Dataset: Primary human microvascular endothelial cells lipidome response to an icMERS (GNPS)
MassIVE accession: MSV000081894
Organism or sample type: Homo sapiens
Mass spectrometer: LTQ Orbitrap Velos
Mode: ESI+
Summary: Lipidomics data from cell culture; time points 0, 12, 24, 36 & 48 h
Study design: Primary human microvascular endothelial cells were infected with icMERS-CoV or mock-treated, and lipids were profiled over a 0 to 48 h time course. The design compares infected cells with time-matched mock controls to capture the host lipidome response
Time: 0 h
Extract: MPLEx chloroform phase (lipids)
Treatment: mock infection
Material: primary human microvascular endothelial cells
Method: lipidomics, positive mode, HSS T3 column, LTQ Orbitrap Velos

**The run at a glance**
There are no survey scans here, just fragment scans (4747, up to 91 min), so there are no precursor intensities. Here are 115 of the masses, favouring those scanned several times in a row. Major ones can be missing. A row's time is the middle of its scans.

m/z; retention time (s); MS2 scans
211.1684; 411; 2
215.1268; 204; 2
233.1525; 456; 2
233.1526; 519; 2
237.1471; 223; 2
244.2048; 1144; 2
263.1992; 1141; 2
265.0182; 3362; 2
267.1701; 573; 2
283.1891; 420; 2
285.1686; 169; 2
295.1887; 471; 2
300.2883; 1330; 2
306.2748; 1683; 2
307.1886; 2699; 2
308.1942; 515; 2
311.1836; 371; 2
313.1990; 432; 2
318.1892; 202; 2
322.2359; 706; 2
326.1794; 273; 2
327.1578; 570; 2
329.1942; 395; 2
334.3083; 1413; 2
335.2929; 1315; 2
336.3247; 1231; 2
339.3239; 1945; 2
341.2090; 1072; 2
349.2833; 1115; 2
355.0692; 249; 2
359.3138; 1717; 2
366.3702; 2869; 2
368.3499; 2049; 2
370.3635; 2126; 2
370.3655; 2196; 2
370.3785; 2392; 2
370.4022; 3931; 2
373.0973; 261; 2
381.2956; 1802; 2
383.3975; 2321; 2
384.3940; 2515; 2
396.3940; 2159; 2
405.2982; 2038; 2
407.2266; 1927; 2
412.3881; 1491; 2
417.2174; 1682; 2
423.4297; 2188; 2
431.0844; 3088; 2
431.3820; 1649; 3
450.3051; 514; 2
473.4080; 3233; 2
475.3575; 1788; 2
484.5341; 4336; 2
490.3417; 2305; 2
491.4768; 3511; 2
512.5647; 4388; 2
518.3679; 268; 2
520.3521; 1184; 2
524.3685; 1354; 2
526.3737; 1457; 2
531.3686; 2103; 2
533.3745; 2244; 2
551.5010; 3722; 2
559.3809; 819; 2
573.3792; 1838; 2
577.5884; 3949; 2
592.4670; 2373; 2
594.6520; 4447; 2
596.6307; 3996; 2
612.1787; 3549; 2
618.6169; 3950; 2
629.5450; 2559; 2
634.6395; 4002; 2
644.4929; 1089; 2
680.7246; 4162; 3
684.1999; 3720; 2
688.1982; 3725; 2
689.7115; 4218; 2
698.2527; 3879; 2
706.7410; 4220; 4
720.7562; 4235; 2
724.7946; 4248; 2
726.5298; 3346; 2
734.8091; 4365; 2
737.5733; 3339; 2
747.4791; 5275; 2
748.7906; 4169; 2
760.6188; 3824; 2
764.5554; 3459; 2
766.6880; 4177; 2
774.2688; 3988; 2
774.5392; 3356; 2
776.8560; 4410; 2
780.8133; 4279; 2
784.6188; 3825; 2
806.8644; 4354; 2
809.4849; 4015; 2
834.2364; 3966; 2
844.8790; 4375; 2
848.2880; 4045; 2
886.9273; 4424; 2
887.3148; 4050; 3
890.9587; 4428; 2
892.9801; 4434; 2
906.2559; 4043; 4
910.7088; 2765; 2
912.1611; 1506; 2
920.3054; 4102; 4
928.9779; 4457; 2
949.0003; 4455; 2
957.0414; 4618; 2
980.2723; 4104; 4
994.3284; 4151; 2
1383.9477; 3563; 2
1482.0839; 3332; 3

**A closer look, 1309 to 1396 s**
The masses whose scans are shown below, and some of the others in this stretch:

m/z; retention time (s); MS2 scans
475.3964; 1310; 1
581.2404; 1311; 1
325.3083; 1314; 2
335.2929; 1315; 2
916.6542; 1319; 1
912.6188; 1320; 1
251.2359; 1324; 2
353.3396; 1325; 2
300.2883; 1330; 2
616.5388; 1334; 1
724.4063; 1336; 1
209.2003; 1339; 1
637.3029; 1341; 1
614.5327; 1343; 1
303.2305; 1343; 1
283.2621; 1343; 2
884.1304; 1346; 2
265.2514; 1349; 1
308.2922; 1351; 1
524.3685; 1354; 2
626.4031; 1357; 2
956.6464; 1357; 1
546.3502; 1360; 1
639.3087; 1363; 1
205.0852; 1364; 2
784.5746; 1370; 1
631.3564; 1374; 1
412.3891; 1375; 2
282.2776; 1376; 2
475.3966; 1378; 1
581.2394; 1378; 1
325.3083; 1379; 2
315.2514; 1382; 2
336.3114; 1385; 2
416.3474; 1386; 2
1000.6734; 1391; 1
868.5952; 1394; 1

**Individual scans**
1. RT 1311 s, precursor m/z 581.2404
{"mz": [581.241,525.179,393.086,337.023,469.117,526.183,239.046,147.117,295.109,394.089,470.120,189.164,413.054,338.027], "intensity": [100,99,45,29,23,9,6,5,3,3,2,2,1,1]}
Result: Losses from the precursor: C4H8 to 525.179. Fragments with one fitting formula: 147.117 C11H15+.

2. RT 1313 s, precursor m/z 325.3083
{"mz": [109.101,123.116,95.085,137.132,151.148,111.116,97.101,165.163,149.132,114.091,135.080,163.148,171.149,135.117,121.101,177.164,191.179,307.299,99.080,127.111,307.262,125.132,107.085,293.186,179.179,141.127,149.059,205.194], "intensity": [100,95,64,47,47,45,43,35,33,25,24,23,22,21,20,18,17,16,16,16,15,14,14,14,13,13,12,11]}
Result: Likely formula C21H40O2 ([M+H]+, ion C21H41O2+).
Assigned peaks: m/z 95.085 C7H11+ | m/z 97.101 C7H13+ | m/z 99.080 C6H11O+ | m/z 107.085 C8H11+ | m/z 109.101 C8H13+ | m/z 111.116 C8H15+ | m/z 121.101 C9H13+ | m/z 123.116 C9H15+ | m/z 125.132 C9H17+ | m/z 127.111 C8H15O+ | m/z 135.117 C10H15+ | m/z 137.132 C10H17+ | m/z 141.127 C9H17O+ | m/z 149.132 C11H17+ | m/z 151.148 C11H19+ | m/z 163.148 C12H19+ | m/z 165.163 C12H21+ | m/z 177.164 C13H21+ | m/z 179.179 C13H23+ | m/z 307.299 C21H39O+ loss of H2O

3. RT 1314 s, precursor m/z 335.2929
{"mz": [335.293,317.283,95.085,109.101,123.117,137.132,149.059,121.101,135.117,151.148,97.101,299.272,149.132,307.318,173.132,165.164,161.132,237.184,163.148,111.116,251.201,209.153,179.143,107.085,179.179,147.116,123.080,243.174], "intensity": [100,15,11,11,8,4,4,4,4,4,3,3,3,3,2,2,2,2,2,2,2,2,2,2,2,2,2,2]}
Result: Likely formula C22H38O2 ([M+H]+, ion C22H39O2+). Class: Fatty Acyls.
Assigned peaks: m/z 95.085 C7H11+ | m/z 97.101 C7H13+ | m/z 107.085 C8H11+ | m/z 109.101 C8H13+ | m/z 111.116 C8H15+ | m/z 121.101 C9H13+ | m/z 123.080 C8H11O+ | m/z 123.117 C9H15+ | m/z 135.117 C10H15+ | m/z 137.132 C10H17+ | m/z 147.116 C11H15+ | m/z 149.132 C11H17+ | m/z 151.148 C11H19+ | m/z 161.132 C12H17+ | m/z 163.148 C12H19+ | m/z 165.164 C12H21+ | m/z 173.132 C13H17+ | m/z 179.143 C12H19O+ | m/z 179.179 C13H23+ | m/z 209.153 C13H21O2+ | m/z 237.184 C15H25O2+ loss of C7H14 | m/z 251.201 C16H27O2+ loss of C6H12 | m/z 299.272 C22H35+ loss of 2 H2O | m/z 317.283 C22H37O+ loss of H2O | m/z 335.293 C22H39O2+ (precursor)

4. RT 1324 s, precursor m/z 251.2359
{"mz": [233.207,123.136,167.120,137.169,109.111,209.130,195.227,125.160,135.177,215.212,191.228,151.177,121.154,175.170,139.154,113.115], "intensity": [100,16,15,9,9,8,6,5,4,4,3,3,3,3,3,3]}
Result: Ion formula C17H31O+; adduct and structure open. A better scan would help confirm this. Much of the strong signal is not assigned to this ion.

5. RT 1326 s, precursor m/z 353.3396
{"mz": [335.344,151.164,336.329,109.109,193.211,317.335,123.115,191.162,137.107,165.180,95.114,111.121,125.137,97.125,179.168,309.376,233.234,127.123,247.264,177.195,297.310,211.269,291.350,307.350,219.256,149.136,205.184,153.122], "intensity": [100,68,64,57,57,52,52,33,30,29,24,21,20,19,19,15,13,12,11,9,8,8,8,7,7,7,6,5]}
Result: Ion formula C23H45O2+; adduct and structure open. A better scan would help confirm this. Much of the strong signal is not assigned to this ion.

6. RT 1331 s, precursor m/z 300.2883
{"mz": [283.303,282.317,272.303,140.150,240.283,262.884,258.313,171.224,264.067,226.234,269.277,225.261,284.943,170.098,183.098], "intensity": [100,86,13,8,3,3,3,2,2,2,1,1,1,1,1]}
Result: Ion formula C18H38NO2+; adduct and structure open. Much of the strong signal is not assigned to this ion.

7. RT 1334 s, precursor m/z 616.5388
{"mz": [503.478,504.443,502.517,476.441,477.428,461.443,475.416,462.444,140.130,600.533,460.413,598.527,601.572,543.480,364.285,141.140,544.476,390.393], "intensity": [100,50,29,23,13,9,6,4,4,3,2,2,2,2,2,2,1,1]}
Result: Likely inorganic or metal-containing ion. A better scan would help confirm this.

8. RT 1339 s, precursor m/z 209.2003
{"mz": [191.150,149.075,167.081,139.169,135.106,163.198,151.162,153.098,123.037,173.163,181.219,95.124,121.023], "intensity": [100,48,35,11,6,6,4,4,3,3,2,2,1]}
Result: Ion formula C13H25N2+; adduct and structure open. A better scan would help confirm this. Much of the strong signal is not assigned to this ion.

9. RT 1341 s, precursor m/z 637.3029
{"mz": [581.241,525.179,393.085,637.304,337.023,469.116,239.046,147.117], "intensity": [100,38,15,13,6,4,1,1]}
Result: Losses from the precursor: C4H8 to 581.241. Tentative formulas, best first: C29H49O15+, score 0.86. Top candidate: [M+H]+ of C29H48O15. If C29H49O15+: peaks explained: 581.241 C25H41O15+, 525.179 C21H33O15+, 469.116 C17H25O15+, 393.085 C11H21O15+.

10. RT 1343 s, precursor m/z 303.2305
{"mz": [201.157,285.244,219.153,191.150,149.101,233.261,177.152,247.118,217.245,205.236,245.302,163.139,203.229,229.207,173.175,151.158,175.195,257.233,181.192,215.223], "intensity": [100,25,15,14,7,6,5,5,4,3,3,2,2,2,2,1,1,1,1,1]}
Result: Ion formula C20H31O2+; adduct and structure open. A better scan would help confirm this.

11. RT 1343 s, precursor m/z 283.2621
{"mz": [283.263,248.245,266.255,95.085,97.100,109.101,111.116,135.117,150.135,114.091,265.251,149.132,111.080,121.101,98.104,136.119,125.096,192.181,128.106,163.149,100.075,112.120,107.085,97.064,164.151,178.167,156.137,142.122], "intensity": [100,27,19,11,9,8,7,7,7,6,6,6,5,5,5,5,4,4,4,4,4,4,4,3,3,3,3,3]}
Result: Ion formula C18H35O2+; adduct and structure open. This ion alone may not settle the call.

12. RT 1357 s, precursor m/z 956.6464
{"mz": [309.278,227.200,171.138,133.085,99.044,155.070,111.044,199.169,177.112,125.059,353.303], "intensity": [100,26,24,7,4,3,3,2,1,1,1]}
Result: Fragments with one fitting formula: 171.138 C10H19O2+, 133.085 C6H13O3+.

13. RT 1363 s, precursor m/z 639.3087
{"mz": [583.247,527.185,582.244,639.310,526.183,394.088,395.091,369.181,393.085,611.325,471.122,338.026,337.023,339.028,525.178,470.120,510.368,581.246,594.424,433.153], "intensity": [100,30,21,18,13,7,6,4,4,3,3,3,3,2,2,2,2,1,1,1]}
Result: Losses from the precursor: C4H8 to 583.247. Tentative formulas, best first: C31H47N2O12+, score 0.08.

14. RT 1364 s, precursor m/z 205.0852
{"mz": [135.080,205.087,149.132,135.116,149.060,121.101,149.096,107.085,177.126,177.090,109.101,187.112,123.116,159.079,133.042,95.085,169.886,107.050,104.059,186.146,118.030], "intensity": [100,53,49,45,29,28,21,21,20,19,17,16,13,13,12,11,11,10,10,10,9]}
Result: Ion formula C12H13O3+; adduct and structure open.

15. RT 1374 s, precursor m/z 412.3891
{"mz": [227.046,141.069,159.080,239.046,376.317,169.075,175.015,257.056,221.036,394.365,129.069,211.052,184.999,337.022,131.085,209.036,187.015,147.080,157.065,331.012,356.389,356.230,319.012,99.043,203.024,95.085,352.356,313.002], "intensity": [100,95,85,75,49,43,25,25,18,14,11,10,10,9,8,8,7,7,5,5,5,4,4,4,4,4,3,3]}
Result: Fragments with one fitting formula: 141.069 C11H9+, 131.085 C10H11+, 129.069 C10H9+.

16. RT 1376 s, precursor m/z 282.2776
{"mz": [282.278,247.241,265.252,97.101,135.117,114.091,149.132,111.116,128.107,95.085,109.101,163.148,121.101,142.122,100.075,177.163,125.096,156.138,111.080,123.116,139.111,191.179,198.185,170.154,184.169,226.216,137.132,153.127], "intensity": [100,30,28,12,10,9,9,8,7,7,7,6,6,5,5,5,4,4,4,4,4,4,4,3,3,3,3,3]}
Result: A weak lead: FA 18:1 amide, C18H35NO, [M+H]+.
Assigned peaks: m/z 95.085 C7H11+ | m/z 97.101 C7H13+ | m/z 100.075 C5H10NO+ | m/z 109.101 C8H13+ | m/z 111.080 C7H11O+ | m/z 111.116 C8H15+ | m/z 114.091 C6H12NO+ | m/z 121.101 C9H13+ | m/z 123.116 C9H15+ | m/z 125.096 C8H13O+ | m/z 128.107 C7H14NO+ | m/z 135.117 C10H15+ | m/z 137.132 C10H17+ | m/z 139.111 C9H15O+ | m/z 142.122 C8H16NO+ | m/z 149.132 C11H17+ | m/z 153.127 C10H17O+ | m/z 156.138 C9H18NO+ | m/z 170.154 C10H20NO+ | m/z 184.169 C11H22NO+ loss of C7H14 | m/z 198.185 C12H24NO+ loss of C6H12 | m/z 226.216 C14H28NO+ loss of C4H8 | m/z 247.241 C18H31+ loss of H2O + NH3 | m/z 265.252 C18H33O+ loss of NH3 | m/z 282.278 C18H36NO+ (precursor)

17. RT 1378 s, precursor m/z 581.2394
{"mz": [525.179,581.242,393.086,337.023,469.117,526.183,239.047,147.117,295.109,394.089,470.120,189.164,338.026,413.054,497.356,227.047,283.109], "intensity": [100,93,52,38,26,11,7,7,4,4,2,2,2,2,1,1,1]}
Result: Losses from the precursor: C4H8 to 525.179. Fragments with one fitting formula: 147.117 C11H15+. Tentative formulas, best first: C23H42NaO15+, score 0.42.

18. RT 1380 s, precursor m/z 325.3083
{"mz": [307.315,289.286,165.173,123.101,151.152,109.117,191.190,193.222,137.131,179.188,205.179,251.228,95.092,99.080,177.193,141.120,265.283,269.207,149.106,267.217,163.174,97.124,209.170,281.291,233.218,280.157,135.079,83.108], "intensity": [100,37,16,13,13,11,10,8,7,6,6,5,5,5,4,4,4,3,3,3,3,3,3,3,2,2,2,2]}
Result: Ion formula C21H41O2+; adduct and structure open. A better scan would help confirm this. Much of the strong signal is not assigned to this ion.

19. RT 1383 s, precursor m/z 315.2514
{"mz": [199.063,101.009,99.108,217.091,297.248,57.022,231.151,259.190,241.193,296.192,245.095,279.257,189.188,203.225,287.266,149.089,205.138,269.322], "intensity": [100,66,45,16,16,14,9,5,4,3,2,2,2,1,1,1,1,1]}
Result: Ion formula C18H35O4+; adduct and structure open. A better scan would help confirm this. Much of the strong signal is not assigned to this ion.

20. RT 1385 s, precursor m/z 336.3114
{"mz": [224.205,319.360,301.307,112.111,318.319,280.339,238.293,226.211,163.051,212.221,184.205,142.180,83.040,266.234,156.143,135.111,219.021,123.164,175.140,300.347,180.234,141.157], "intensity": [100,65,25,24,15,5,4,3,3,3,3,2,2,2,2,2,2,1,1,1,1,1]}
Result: Ion formula C19H38N5+; adduct and structure open. A better scan would help confirm this. Much of the strong signal is not assigned to this ion.

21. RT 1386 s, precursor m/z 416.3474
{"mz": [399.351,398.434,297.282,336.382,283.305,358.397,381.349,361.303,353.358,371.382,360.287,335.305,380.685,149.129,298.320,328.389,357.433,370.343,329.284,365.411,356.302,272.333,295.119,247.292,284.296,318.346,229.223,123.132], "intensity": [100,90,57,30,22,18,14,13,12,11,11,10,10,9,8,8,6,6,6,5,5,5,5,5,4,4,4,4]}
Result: Losses from the precursor: C4H8 to 360.287, HPO3 to 336.382.

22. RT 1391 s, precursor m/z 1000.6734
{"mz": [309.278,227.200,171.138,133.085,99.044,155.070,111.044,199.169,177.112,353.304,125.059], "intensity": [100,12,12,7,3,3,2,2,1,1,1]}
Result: Fragments with one fitting formula: 171.138 C10H19O2+, 133.085 C6H13O3+.

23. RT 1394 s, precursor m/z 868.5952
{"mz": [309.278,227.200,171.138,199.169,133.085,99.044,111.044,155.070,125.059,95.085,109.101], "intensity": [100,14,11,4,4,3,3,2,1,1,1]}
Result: Likely formula C44H82O15 ([M+NH4]+, ion C44H86NO15+).
Candidates for C44H82O15 [M+NH4]+, with the chance of each: CCCCCCCCC=CCCCCCCCC(=O)OCCOCCOCCOCCOCCOCCOCCOCCOCCOCCOC(=O)CCCCC(=O)O (in silico) 0.17 | not listed 0.83
Assigned peaks: m/z 171.138 C10H19O2+ | m/z 199.169 C12H23O2+ | m/z 227.200 C14H27O2+ | m/z 309.278 C20H37O2+

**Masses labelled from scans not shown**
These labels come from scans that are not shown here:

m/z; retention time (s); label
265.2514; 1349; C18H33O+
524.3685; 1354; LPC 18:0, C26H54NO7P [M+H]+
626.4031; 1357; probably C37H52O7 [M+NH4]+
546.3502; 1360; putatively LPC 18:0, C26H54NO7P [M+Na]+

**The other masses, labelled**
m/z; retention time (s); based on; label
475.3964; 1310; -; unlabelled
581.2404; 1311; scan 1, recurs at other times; unlabelled (perhaps background, or a peak's tail)
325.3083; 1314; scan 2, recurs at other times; probably C21H40O2 [M+H]+ (perhaps background, or a peak's tail)
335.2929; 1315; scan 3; probably C22H38O2 [M+H]+
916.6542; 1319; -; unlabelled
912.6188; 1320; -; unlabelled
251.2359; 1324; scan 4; probably C17H31O+ (the spectrum may be mixed)
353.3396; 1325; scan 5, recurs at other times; probably C23H45O2+ (the spectrum may be mixed) (perhaps background, or a peak's tail)
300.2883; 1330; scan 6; probably C18H38NO2+ (the spectrum may be mixed)
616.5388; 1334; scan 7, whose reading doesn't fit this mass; unlabelled
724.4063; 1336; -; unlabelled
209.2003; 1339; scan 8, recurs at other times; probably C13H25N2+ (the spectrum may be mixed) (perhaps background, or a peak's tail)
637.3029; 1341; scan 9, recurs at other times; unlabelled (perhaps background, or a peak's tail)
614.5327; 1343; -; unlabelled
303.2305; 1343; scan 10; probably C20H31O2+
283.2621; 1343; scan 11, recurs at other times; probably C18H35O2+ (perhaps background, or a peak's tail)
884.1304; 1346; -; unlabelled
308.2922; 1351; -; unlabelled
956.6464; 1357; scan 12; unlabelled
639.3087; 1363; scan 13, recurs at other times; unlabelled (perhaps background, or a peak's tail)
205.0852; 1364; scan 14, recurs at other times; probably C12H13O3+ (perhaps background, or a peak's tail)
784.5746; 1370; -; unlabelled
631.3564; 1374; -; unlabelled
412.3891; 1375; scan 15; unlabelled
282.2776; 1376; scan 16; tentatively FA 18:1 amide, C18H35NO [M+H]+, usually a lab contaminant
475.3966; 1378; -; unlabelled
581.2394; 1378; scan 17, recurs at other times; unlabelled (perhaps background, or a peak's tail)
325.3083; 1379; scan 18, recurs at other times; probably C21H41O2+ (the spectrum may be mixed) (perhaps background, or a peak's tail)
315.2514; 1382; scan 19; probably C18H35O4+ (the spectrum may be mixed)
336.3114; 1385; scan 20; probably C19H38N5+ (the spectrum may be mixed)
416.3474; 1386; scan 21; unlabelled
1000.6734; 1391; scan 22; unlabelled
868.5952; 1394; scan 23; probably C44H82O15 [M+NH4]+